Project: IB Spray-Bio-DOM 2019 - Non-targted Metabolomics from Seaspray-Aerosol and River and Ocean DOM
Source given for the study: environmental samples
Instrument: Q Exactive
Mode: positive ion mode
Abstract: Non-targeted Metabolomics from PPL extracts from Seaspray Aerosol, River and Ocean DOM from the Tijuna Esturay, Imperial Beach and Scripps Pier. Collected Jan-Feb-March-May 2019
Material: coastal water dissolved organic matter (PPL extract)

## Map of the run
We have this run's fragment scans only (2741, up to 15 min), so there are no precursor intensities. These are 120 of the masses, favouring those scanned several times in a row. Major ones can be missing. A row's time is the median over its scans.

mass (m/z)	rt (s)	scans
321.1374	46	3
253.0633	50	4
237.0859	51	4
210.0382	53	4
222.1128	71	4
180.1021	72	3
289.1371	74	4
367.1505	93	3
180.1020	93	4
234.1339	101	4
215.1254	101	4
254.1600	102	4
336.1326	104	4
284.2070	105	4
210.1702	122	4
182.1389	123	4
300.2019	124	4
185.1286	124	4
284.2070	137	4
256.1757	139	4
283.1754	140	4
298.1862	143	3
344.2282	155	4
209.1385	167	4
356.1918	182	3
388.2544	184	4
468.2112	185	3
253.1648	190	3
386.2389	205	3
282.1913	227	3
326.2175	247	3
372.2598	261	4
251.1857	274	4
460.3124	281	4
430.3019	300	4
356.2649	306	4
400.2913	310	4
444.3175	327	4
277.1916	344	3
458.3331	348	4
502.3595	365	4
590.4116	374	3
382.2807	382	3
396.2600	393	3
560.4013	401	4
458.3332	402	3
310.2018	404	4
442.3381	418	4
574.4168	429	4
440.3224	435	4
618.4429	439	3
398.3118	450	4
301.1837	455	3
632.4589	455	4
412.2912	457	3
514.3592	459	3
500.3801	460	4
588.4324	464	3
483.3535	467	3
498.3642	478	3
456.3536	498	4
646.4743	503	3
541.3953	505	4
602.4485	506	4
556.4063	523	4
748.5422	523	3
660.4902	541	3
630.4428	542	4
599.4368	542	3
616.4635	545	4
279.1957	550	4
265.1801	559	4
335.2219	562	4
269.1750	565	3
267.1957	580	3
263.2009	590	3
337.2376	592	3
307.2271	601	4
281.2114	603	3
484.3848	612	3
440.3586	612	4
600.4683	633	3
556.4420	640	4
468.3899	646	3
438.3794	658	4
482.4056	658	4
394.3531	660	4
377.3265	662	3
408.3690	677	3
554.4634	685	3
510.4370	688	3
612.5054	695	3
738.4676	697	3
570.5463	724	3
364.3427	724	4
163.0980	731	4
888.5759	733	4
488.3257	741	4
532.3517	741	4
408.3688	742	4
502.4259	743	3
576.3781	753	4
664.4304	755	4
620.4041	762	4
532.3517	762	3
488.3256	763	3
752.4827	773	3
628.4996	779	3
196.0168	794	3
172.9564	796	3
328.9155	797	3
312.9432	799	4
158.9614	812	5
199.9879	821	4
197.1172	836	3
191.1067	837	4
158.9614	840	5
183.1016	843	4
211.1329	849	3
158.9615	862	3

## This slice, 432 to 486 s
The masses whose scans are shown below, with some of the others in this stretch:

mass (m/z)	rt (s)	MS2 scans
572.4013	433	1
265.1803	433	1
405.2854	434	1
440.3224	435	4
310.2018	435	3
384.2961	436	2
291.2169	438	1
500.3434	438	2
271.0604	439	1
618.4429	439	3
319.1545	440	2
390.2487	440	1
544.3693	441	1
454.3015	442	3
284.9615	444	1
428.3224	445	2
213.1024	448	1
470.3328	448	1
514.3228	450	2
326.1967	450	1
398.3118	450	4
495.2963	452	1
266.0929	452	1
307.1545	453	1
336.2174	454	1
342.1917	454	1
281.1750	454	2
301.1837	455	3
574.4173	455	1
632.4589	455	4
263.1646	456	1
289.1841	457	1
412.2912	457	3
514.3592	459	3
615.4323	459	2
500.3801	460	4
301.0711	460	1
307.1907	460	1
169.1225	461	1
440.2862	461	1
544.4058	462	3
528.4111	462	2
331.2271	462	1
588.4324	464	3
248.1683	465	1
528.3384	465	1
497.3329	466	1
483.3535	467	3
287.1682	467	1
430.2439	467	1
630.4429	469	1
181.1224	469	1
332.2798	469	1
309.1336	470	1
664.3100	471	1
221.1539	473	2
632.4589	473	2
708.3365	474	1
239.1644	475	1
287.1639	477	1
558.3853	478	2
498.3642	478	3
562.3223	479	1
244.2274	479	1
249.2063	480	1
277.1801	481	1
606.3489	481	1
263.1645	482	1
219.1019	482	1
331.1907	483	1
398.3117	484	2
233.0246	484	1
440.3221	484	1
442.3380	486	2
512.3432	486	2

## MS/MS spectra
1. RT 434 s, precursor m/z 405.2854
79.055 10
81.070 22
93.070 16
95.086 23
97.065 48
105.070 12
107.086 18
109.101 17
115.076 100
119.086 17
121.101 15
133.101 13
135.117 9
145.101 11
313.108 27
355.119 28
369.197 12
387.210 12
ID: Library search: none. Candidate ion formulas, none certain: C21H41O7+ 0.57. Top candidate: [M+H]+ of C21H40O7. Assuming C21H41O7+: peaks explained: 145.101 C11H13+, 135.117 C10H15+, 121.101 C9H13+, 119.086 C9H11+, 115.076 C6H11O2+, 109.101 C8H13+, 107.086 C8H11+, 105.070 C8H9+, 97.065 C6H9O+, 95.086 C7H11+, 93.070 C7H9+, 81.070 C6H9+, 79.055 C6H7+.

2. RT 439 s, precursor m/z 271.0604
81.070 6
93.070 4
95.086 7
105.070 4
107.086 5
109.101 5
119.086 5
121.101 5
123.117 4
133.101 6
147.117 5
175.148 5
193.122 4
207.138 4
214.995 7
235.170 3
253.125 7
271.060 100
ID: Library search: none. No confident formula.

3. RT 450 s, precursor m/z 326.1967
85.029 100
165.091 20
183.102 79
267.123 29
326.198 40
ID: acylcarnitine; CAR 10:3;O; C17H27NO5; [M+H]+. Only the carbons, unsaturation and extra oxygens of the chain are known.
Assigned peaks:
m/z 85.029 C4H5O2+
m/z 165.091 C10H13O2+
m/z 183.102 C10H15O3+
m/z 267.123 C14H19O5+ (C3H9N lost)
m/z 326.198 C17H28NO5+ precursor

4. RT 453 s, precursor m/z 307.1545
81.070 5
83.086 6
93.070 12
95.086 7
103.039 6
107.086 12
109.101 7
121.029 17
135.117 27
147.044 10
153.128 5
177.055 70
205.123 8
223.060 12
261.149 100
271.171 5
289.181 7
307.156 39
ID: Composition C17H23O5+; not identified further.
Assigned peaks:
m/z 81.070 C6H9+
m/z 83.086 C6H11+
m/z 93.070 C7H9+
m/z 95.086 C7H11+
m/z 103.039 C4H7O3+
m/z 107.086 C8H11+
m/z 109.101 C8H13+
m/z 121.029 C7H5O2+
m/z 135.117 C10H15+
m/z 147.044 C9H7O2+
m/z 153.128 C10H17O+
m/z 177.055 C10H9O3+
m/z 205.123 C13H17O2+
m/z 223.060 C11H11O5+ (C6H12 lost)
m/z 261.149 C16H21O3+ (CH2O2 lost)
m/z 307.156 C17H23O5+ precursor

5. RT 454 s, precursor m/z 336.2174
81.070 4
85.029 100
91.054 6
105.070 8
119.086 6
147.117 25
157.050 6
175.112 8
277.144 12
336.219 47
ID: Composition C19H30NO4+; not identified further. Likely class: Fatty Acyls.
Assigned peaks:
m/z 81.070 C6H9+
m/z 85.029 C4H5O2+
m/z 91.054 C7H7+
m/z 105.070 C8H9+
m/z 119.086 C9H11+
m/z 147.117 C11H15+
m/z 157.050 C7H9O4+
m/z 175.112 C12H15O+
m/z 277.144 C16H21O4+ (C3H9N lost)
m/z 336.219 C19H30NO4+ precursor

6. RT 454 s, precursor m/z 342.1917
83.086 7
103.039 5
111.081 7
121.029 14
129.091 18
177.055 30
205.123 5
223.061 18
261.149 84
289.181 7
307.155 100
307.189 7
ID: C17H28NO6+; most likely C17H24O6 as [M+NH4]+. No structure assigned.
Assigned peaks:
m/z 83.086 C6H11+
m/z 103.039 C4H7O3+
m/z 111.081 C7H11O+
m/z 121.029 C7H5O2+
m/z 129.091 C7H13O2+
m/z 177.055 C10H9O3+
m/z 205.123 C13H17O2+
m/z 261.149 C16H21O3+
m/z 307.155 C17H23O5+ (H2O + NH3 lost)

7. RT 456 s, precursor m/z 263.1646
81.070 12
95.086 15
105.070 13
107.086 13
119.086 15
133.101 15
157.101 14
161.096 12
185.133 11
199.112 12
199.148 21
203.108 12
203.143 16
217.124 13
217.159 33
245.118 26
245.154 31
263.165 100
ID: Composition C16H23O3+; not identified further.
Assigned peaks:
m/z 81.070 C6H9+
m/z 95.086 C7H11+
m/z 105.070 C8H9+
m/z 107.086 C8H11+
m/z 119.086 C9H11+
m/z 157.101 C12H13+
m/z 161.096 C11H13O+
m/z 185.133 C14H17+ (C2H6O3 lost)
m/z 199.112 C14H15O+
m/z 199.148 C15H19+ (CH2O2 + H2O lost)
m/z 203.143 C14H19O+ (C2H4O2 lost)
m/z 217.159 C15H21O+ (CH2O2 lost)
m/z 245.154 C16H21O2+ (H2O lost)
m/z 263.165 C16H23O3+ precursor

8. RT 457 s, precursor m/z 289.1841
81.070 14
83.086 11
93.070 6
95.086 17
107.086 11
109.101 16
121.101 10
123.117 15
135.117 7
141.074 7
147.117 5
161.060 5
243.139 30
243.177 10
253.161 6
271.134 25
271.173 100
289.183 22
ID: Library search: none. No confident formula. Neutral losses: H2O to 271.173. Small ions: 123.117 C9H15+, 109.101 C8H13+, 95.086 C7H11+, 83.086 C6H11+, 81.070 C6H9+.

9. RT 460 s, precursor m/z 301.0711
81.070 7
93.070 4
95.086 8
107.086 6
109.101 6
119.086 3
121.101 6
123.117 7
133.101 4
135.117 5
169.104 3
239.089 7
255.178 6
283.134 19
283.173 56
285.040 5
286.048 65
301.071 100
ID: Tentative composition C16H13O6+.

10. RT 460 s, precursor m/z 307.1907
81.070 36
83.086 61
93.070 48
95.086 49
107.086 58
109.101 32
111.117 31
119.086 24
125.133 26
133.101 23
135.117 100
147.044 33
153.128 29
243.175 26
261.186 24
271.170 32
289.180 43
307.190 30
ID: Composition C18H27O4+; not identified further.
Assigned peaks:
m/z 81.070 C6H9+
m/z 83.086 C6H11+
m/z 93.070 C7H9+
m/z 95.086 C7H11+
m/z 107.086 C8H11+
m/z 109.101 C8H13+
m/z 111.117 C8H15+
m/z 119.086 C9H11+
m/z 125.133 C9H17+
m/z 135.117 C10H15+
m/z 147.044 C9H7O2+
m/z 153.128 C10H17O+
m/z 243.175 C17H23O+ (CH2O2 + H2O lost)
m/z 261.186 C17H25O2+ (CH2O2 lost)
m/z 271.170 C18H23O2+ (2 H2O lost)
m/z 289.180 C18H25O3+ (H2O lost)
m/z 307.190 C18H27O4+ precursor

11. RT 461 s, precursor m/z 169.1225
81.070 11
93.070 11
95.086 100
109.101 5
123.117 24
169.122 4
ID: Composition C10H17O2+; not identified further.
Assigned peaks:
m/z 81.070 C6H9+ (C4H8O2 lost)
m/z 93.070 C7H9+ (C3H8O2 lost)
m/z 95.086 C7H11+ (C3H6O2 lost)
m/z 109.101 C8H13+ (C2H4O2 lost)
m/z 123.117 C9H15+ (CH2O2 lost)
m/z 169.122 C10H17O2+ precursor

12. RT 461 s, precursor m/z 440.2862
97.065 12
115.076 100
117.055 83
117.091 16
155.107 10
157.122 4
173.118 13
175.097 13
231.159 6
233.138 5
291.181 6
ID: C20H42NO9+; most likely C20H38O9 as [M+NH4]+. No structure assigned.
Assigned peaks:
m/z 97.065 C6H9O+
m/z 115.076 C6H11O2+
m/z 117.055 C5H9O3+
m/z 117.091 C6H13O2+
m/z 155.107 C9H15O2+
m/z 157.122 C9H17O2+
m/z 173.118 C9H17O3+
m/z 175.097 C8H15O4+
m/z 231.159 C12H23O4+
m/z 233.138 C11H21O5+
m/z 291.181 C14H27O6+

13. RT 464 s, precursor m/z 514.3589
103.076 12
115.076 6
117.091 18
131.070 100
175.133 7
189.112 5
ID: C24H52NO10+; most likely C24H48O10 as [M+NH4]+. No structure assigned. Likely class: Organooxygen compounds.
Structure candidates for C24H48O10 [M+NH4]+, most likely first:
13% CC(O)COC(C)COC(C)COC(C)COC(C)COC(C)COC(C)COC(C)C(=O)O (in silico)
10% CC(O)COC(C)COC(C)COC(C)COC(C)COC(C)COC(C)COCCC(=O)O
4% CC(O)COC(C)COC(C)COC(C)C(=O)OC(C)COC(C)COC(C)COC(C)CO
73% something else
Assigned peaks:
m/z 103.076 C5H11O2+
m/z 115.076 C6H11O2+
m/z 117.091 C6H13O2+
m/z 131.070 C6H11O3+
m/z 175.133 C9H19O3+
m/z 189.112 C9H17O4+

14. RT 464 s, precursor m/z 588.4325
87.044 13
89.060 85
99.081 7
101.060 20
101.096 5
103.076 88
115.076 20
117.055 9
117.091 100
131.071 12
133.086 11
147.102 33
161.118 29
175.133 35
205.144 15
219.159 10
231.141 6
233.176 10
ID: C28H62NO11+; most likely C28H58O11 as [M+NH4]+. No structure assigned. Likely class: Organooxygen compounds.
Assigned peaks:
m/z 87.044 C4H7O2+
m/z 89.060 C4H9O2+
m/z 99.081 C6H11O+
m/z 101.060 C5H9O2+
m/z 101.096 C6H13O+
m/z 103.076 C5H11O2+
m/z 115.076 C6H11O2+
m/z 117.055 C5H9O3+
m/z 117.091 C6H13O2+
m/z 131.071 C6H11O3+
m/z 147.102 C7H15O3+
m/z 161.118 C8H17O3+
m/z 175.133 C9H19O3+
m/z 205.144 C10H21O4+
m/z 219.159 C11H23O4+
m/z 233.176 C12H25O4+

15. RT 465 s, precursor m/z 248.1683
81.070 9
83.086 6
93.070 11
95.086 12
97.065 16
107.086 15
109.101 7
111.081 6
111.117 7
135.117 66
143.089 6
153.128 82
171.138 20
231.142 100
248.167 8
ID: Tentative composition C12H26NO2S+.
Assigned peaks:
m/z 81.070 C6H9+
m/z 83.086 C6H11+
m/z 93.070 C7H9+
m/z 95.086 C7H11+
m/z 97.065 C6H9O+
m/z 107.086 C8H11+
m/z 109.101 C8H13+
m/z 111.081 C7H11O+
m/z 111.117 C8H15+
m/z 135.117 C10H15+
m/z 143.089 C8H15S+
m/z 153.128 C10H17O+
m/z 171.138 C10H19O2+ (C2H7NS lost)
m/z 231.142 C12H23O2S+ (NH3 lost)
m/z 248.167 C12H26NO2S+ precursor

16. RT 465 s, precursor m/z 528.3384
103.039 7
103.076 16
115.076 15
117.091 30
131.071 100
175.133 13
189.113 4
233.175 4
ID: C24H50NO11+; most likely C24H46O11 as [M+NH4]+. No structure assigned.
Assigned peaks:
m/z 103.039 C4H7O3+
m/z 103.076 C5H11O2+
m/z 115.076 C6H11O2+
m/z 117.091 C6H13O2+
m/z 131.071 C6H11O3+
m/z 175.133 C9H19O3+
m/z 189.113 C9H17O4+
m/z 233.175 C12H25O4+

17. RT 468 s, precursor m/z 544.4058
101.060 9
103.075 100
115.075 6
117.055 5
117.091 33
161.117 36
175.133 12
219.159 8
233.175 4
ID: C26H58NO10+; most likely C26H54O10 as [M+NH4]+. No structure assigned.
Structure candidates for C26H54O10 [M+NH4]+, most likely first:
13% CC(O)COC(C)COC(C)COC(C)COC(C)COC(C)COC(C)COC(C)COCCO (in silico)
8% CC(CO)OCC(C)OCC(C)OCC(C)OCC(C)OCC(C)OCC(C)OCC(C)OCCO (in silico)
79% something else
Assigned peaks:
m/z 101.060 C5H9O2+
m/z 103.075 C5H11O2+
m/z 115.075 C6H11O2+
m/z 117.055 C5H9O3+
m/z 117.091 C6H13O2+
m/z 161.117 C8H17O3+
m/z 175.133 C9H19O3+
m/z 219.159 C11H23O4+
m/z 233.175 C12H25O4+

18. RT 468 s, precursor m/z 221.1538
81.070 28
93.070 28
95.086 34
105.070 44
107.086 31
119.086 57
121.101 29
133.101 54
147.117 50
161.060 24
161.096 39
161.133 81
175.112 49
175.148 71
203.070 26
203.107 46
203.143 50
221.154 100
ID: Composition C14H21O2+; not identified further.
Assigned peaks:
m/z 81.070 C6H9+
m/z 93.070 C7H9+
m/z 95.086 C7H11+
m/z 105.070 C8H9+
m/z 107.086 C8H11+
m/z 119.086 C9H11+
m/z 121.101 C9H13+
m/z 147.117 C11H15+ (C3H6O2 lost)
m/z 161.096 C11H13O+ (C3H8O lost)
m/z 161.133 C12H17+ (C2H4O2 lost)
m/z 175.112 C12H15O+ (C2H6O lost)
m/z 175.148 C13H19+ (CH2O2 lost)
m/z 203.143 C14H19O+ (H2O lost)
m/z 221.154 C14H21O2+ precursor

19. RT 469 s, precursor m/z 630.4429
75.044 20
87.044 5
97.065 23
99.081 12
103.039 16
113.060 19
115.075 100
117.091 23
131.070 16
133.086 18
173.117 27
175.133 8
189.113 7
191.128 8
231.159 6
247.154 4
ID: C30H64NO12+; most likely C30H60O12 as [M+NH4]+. No structure assigned.
Assigned peaks:
m/z 75.044 C3H7O2+
m/z 87.044 C4H7O2+
m/z 97.065 C6H9O+
m/z 99.081 C6H11O+
m/z 103.039 C4H7O3+
m/z 113.060 C6H9O2+
m/z 115.075 C6H11O2+
m/z 117.091 C6H13O2+
m/z 131.070 C6H11O3+
m/z 173.117 C9H17O3+
m/z 175.133 C9H19O3+
m/z 189.113 C9H17O4+
m/z 191.128 C9H19O4+
m/z 231.159 C12H23O4+
m/z 247.154 C12H23O5+

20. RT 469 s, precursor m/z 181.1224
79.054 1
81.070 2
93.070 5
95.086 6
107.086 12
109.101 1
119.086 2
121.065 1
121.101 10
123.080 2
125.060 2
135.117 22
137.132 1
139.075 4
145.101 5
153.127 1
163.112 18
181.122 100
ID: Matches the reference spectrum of Dihydroactinidiolide. Formula C11H16O2, ion [M+H]+, structure CC1(C)CCCC2(C)OC(=O)C=C12. (Benzofurans).
Assigned peaks:
m/z 79.054 C6H7+
m/z 81.070 C6H9+
m/z 93.070 C7H9+ (C4H8O2 lost)
m/z 95.086 C7H11+ (C4H6O2 lost)
m/z 107.086 C8H11+ (C3H6O2 lost)
m/z 109.101 C8H13+ (C3H4O2 lost)
m/z 119.086 C9H11+ (C2H6O2 lost)
m/z 121.065 C8H9O+ (C3H8O lost)
m/z 121.101 C9H13+ (C2H4O2 lost)
m/z 123.080 C8H11O+ (C3H6O lost)
m/z 125.060 C7H9O2+ (C4H8 lost)
m/z 135.117 C10H15+ (CH2O2 lost)
m/z 137.132 C10H17+ (CO2 lost)
m/z 139.075 C8H11O2+ (C3H6 lost)
m/z 145.101 C11H13+ (2 H2O lost)
m/z 153.127 C10H17O+ (CO lost)
m/z 163.112 C11H15O+ (H2O lost)
m/z 181.122 C11H17O2+ precursor

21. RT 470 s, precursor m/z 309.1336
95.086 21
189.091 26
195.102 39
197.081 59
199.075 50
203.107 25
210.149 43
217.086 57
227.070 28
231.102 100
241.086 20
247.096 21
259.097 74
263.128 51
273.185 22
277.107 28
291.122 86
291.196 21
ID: Formula C16H20O6 ([M+H]+), rings plus double bonds: 7. No structure assigned.
Assigned peaks:
m/z 95.086 C7H11+
m/z 189.091 C12H13O2+
m/z 195.102 C11H15O3+
m/z 197.081 C10H13O4+
m/z 199.075 C13H11O2+
m/z 203.107 C13H15O2+
m/z 217.086 C13H13O3+ (C3H8O3 lost)
m/z 227.070 C14H11O3+
m/z 231.102 C14H15O3+ (C2H6O3 lost)
m/z 241.086 C15H13O3+
m/z 247.096 C14H15O4+ (C2H6O2 lost)
m/z 259.097 C15H15O4+
m/z 263.128 C15H19O4+ (CH2O2 lost)
m/z 277.107 C15H17O5+ (CH4O lost)
m/z 291.122 C16H19O5+ (H2O lost)

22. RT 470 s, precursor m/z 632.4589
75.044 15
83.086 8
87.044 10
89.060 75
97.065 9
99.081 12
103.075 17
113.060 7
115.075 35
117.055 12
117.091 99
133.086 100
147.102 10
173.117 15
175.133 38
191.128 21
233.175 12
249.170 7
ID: C30H66NO12+; most likely C30H62O12 as [M+NH4]+. No structure assigned. Likely class: Organooxygen compounds.
Assigned peaks:
m/z 75.044 C3H7O2+
m/z 83.086 C6H11+
m/z 87.044 C4H7O2+
m/z 89.060 C4H9O2+
m/z 97.065 C6H9O+
m/z 99.081 C6H11O+
m/z 103.075 C5H11O2+
m/z 113.060 C6H9O2+
m/z 115.075 C6H11O2+
m/z 117.055 C5H9O3+
m/z 117.091 C6H13O2+
m/z 147.102 C7H15O3+
m/z 173.117 C9H17O3+
m/z 175.133 C9H19O3+
m/z 191.128 C9H19O4+
m/z 233.175 C12H25O4+
m/z 249.170 C12H25O5+

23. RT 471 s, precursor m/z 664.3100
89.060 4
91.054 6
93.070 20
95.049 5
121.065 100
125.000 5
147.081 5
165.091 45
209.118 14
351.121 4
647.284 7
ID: C30H51NO13P+; most likely C30H47O13P as [M+NH4]+. No structure assigned.
Structure candidates for C30H47O13P [M+NH4]+, most likely first:
16% O=P(O)(OCCOCCOCCOCCOCCOc1ccccc1)OCCOCCOCCOCCOc1ccccc1 (in silico)
84% something else
Assigned peaks:
m/z 89.060 C4H9O2+
m/z 91.054 C7H7+
m/z 93.070 C7H9+
m/z 95.049 C6H7O+
m/z 121.065 C8H9O+
m/z 125.000 C2H6O4P+
m/z 147.081 C10H11O+
m/z 165.091 C10H13O2+
m/z 209.118 C12H17O3+
m/z 351.121 C14H24O8P+
m/z 647.284 C30H48O13P+ (NH3 lost)

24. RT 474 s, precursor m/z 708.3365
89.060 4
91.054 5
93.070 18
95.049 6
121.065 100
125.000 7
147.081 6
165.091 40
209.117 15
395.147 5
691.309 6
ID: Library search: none. Candidate ion formulas, none certain: C37H51NNaO11+ 0.33. Small ions: 165.091 C10H13O2+, 121.065 C8H9O+, 95.049 C6H7O+, 93.070 C7H9+, 91.054 C7H7+.

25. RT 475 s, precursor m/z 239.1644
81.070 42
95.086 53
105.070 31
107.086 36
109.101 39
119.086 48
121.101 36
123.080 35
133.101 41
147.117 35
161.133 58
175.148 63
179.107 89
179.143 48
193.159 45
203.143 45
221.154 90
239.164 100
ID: Composition C14H23O3+; not identified further.
Assigned peaks:
m/z 81.070 C6H9+
m/z 95.086 C7H11+
m/z 105.070 C8H9+
m/z 107.086 C8H11+
m/z 109.101 C8H13+
m/z 119.086 C9H11+
m/z 121.101 C9H13+
m/z 123.080 C8H11O+
m/z 147.117 C11H15+ (C3H8O3 lost)
m/z 161.133 C12H17+ (C2H6O3 lost)
m/z 175.148 C13H19+ (CH2O2 + H2O lost)
m/z 179.107 C11H15O2+ (C3H8O lost)
m/z 179.143 C12H19O+ (C2H4O2 lost)
m/z 193.159 C13H21O+ (CH2O2 lost)
m/z 203.143 C14H19O+ (2 H2O lost)
m/z 221.154 C14H21O2+ (H2O lost)
m/z 239.164 C14H23O3+ precursor

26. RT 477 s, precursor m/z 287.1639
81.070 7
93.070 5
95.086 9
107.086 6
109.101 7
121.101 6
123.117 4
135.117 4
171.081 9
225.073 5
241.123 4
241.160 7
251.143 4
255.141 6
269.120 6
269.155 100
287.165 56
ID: Composition C18H23O3+; not identified further.
Assigned peaks:
m/z 81.070 C6H9+
m/z 93.070 C7H9+
m/z 95.086 C7H11+
m/z 107.086 C8H11+
m/z 109.101 C8H13+
m/z 121.101 C9H13+
m/z 123.117 C9H15+
m/z 135.117 C10H15+
m/z 171.081 C12H11O+
m/z 241.123 C16H17O2+ (C2H6O lost)
m/z 251.143 C18H19O+ (2 H2O lost)
m/z 269.155 C18H21O2+ (H2O lost)
m/z 287.165 C18H23O3+ precursor

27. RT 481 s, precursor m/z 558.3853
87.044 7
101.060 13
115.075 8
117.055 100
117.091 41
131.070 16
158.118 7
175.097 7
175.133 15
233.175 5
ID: C26H56NO11+; most likely C26H52O11 as [M+NH4]+. No structure assigned.
Structure candidates for C26H52O11 [M+NH4]+, most likely first:
9% CC(O)COC(C)COC(C)COC(C)COC(C)COC(C)COC(C)COC(C)COCC(=O)O (in silico)
3% CC(CO)OCC(C)OCC(C)OCC(C)OCC(C)OCC(C)OCC(C)OCC(C)OCC(=O)O (in silico)
88% something else
Assigned peaks:
m/z 87.044 C4H7O2+
m/z 101.060 C5H9O2+
m/z 115.075 C6H11O2+
m/z 117.055 C5H9O3+
m/z 117.091 C6H13O2+
m/z 131.070 C6H11O3+
m/z 158.118 C8H16NO2+
m/z 175.097 C8H15O4+
m/z 175.133 C9H19O3+
m/z 233.175 C12H25O4+

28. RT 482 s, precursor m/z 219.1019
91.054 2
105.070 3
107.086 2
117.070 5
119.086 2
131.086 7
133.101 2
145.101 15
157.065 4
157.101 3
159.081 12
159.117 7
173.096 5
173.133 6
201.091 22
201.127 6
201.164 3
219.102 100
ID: Composition C13H15O3+; not identified further.
Assigned peaks:
m/z 91.054 C7H7+
m/z 105.070 C8H9+
m/z 107.086 C8H11+
m/z 117.070 C9H9+
m/z 119.086 C9H11+
m/z 131.086 C10H11+ (C3H4O3 lost)
m/z 145.101 C11H13+ (C2H2O3 lost)
m/z 157.065 C11H9O+ (C2H6O2 lost)
m/z 157.101 C12H13+ (CH2O3 lost)
m/z 159.081 C11H11O+ (C2H4O2 lost)
m/z 173.096 C12H13O+ (CH2O2 lost)
m/z 201.091 C13H13O2+ (H2O lost)
m/z 219.102 C13H15O3+ precursor

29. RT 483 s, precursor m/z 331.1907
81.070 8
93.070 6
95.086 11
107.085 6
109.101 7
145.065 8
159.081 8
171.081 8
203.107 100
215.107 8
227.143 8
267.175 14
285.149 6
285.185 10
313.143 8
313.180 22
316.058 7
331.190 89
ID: Composition C20H27O4+; not identified further. Likely class: Prenol lipids.
Assigned peaks:
m/z 81.070 C6H9+
m/z 93.070 C7H9+
m/z 95.086 C7H11+
m/z 107.085 C8H11+
m/z 109.101 C8H13+
m/z 145.065 C10H9O+
m/z 159.081 C11H11O+
m/z 171.081 C12H11O+
m/z 203.107 C13H15O2+
m/z 215.107 C14H15O2+
m/z 227.143 C16H19O+
m/z 267.175 C19H23O+ (CH2O2 + H2O lost)
m/z 285.149 C18H21O3+ (C2H6O lost)
m/z 285.185 C19H25O2+ (CH2O2 lost)
m/z 313.180 C20H25O3+ (H2O lost)
m/z 331.190 C20H27O4+ precursor

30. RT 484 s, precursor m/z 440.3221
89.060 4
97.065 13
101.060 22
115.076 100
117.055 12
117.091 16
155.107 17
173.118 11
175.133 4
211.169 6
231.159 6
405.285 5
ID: C21H46NO8+; most likely C21H42O8 as [M+NH4]+. No structure assigned.
Assigned peaks:
m/z 89.060 C4H9O2+
m/z 97.065 C6H9O+
m/z 101.060 C5H9O2+
m/z 115.076 C6H11O2+
m/z 117.055 C5H9O3+
m/z 117.091 C6H13O2+
m/z 155.107 C9H15O2+
m/z 173.118 C9H17O3+
m/z 175.133 C9H19O3+
m/z 211.169 C13H23O2+
m/z 231.159 C12H23O4+
m/z 405.285 C21H41O7+ (H2O + NH3 lost)

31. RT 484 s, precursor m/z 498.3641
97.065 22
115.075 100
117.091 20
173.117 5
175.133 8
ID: C24H52NO9+; most likely C24H48O9 as [M+NH4]+. No structure assigned.
Assigned peaks:
m/z 97.065 C6H9O+
m/z 115.075 C6H11O2+
m/z 117.091 C6H13O2+
m/z 173.117 C9H17O3+
m/z 175.133 C9H19O3+

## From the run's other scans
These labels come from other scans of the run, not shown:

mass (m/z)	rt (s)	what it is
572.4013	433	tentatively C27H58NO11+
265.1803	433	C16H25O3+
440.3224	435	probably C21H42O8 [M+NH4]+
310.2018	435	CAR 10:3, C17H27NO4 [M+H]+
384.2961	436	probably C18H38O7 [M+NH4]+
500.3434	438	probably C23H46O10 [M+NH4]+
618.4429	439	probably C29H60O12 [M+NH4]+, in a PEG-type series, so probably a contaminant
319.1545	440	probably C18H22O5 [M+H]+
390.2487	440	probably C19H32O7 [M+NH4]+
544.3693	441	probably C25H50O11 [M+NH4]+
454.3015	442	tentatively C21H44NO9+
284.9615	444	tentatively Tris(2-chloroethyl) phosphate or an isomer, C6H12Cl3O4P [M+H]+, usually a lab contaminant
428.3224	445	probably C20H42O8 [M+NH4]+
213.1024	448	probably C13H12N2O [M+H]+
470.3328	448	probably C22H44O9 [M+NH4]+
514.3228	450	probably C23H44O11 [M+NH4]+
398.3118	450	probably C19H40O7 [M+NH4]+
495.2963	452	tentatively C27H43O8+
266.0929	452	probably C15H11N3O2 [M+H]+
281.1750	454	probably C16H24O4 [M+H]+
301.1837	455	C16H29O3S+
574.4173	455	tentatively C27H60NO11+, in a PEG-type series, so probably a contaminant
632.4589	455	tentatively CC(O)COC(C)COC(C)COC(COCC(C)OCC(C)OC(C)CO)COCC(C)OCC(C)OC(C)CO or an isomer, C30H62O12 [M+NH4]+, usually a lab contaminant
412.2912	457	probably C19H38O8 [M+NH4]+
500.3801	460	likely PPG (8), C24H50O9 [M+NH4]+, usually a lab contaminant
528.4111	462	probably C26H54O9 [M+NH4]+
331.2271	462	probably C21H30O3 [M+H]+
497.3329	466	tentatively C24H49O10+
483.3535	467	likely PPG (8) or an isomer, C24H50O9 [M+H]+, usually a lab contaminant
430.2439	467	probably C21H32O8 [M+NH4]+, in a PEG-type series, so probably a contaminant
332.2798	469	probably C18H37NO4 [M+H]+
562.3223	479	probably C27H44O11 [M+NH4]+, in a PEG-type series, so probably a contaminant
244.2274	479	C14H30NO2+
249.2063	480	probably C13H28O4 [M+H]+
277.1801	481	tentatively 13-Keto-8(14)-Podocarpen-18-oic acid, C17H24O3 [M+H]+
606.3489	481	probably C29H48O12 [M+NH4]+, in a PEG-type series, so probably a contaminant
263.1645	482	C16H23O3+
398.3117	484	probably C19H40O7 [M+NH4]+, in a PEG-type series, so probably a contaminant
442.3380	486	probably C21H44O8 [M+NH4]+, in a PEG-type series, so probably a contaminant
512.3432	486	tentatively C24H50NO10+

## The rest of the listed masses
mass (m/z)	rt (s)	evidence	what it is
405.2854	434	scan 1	no label
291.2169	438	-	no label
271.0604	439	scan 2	no label
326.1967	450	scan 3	CAR 10:3;O, C17H27NO5 [M+H]+
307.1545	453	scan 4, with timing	probably [M+H-H2O]+ of the molecule that gives 342.1917 (C17H24O6)
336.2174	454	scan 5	C19H30NO4+
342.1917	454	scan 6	probably C17H24O6 [M+NH4]+
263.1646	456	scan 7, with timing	probably [M+H-H2O]+ of the molecule that gives 281.1750 (C16H24O4)
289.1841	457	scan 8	no label
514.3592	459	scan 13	probably C24H48O10 [M+NH4]+
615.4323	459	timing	probably [M+H]+ of the molecule that gives 632.4589 (C30H62O12), usually a lab contaminant
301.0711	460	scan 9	tentatively C16H13O6+
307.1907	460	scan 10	C18H27O4+
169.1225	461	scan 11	C10H17O2+
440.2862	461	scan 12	probably C20H38O9 [M+NH4]+
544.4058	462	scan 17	probably C26H54O10 [M+NH4]+, in a PEG-type series, so probably a contaminant
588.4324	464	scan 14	probably C28H58O11 [M+NH4]+, in a PEG-type series, so probably a contaminant
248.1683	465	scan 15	tentatively C12H26NO2S+
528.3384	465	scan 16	probably C24H46O11 [M+NH4]+
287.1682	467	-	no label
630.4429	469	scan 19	probably C30H60O12 [M+NH4]+
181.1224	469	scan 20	putatively Dihydroactinidiolide, C11H16O2 [M+H]+
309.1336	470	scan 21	probably C16H20O6 [M+H]+
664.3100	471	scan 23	probably C30H47O13P [M+NH4]+
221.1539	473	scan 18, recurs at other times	C14H21O2+ (perhaps background, or a peak's tail)
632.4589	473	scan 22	probably C30H62O12 [M+NH4]+, in a PEG-type series, so probably a contaminant
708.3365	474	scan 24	no label
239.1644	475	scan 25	C14H23O3+
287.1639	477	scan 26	C18H23O3+
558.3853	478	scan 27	probably C26H52O11 [M+NH4]+
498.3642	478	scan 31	probably C24H48O9 [M+NH4]+
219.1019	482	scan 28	C13H15O3+
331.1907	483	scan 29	C20H27O4+
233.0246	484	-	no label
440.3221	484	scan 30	probably C21H42O8 [M+NH4]+

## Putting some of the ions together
- At 454 s, 2 masses probably come from one molecule, C17H24O6: 342.1917 [M+NH4]+ and 307.1545 [M+H-H2O]+.
- At 454 s, 2 masses probably come from one molecule, C16H24O4: 281.1750 [M+H]+ and 263.1646 [M+H-H2O]+.
- At 455 s, 2 masses probably come from one molecule, tentatively CC(O)COC(C)COC(C)COC(COCC(C)OCC(C)OC(C)CO)COCC(C)OCC(C)OC(C)CO or an isomer (C30H62O12), usually a lab contaminant: 632.4589 [M+NH4]+ and 615.4323 [M+H]+.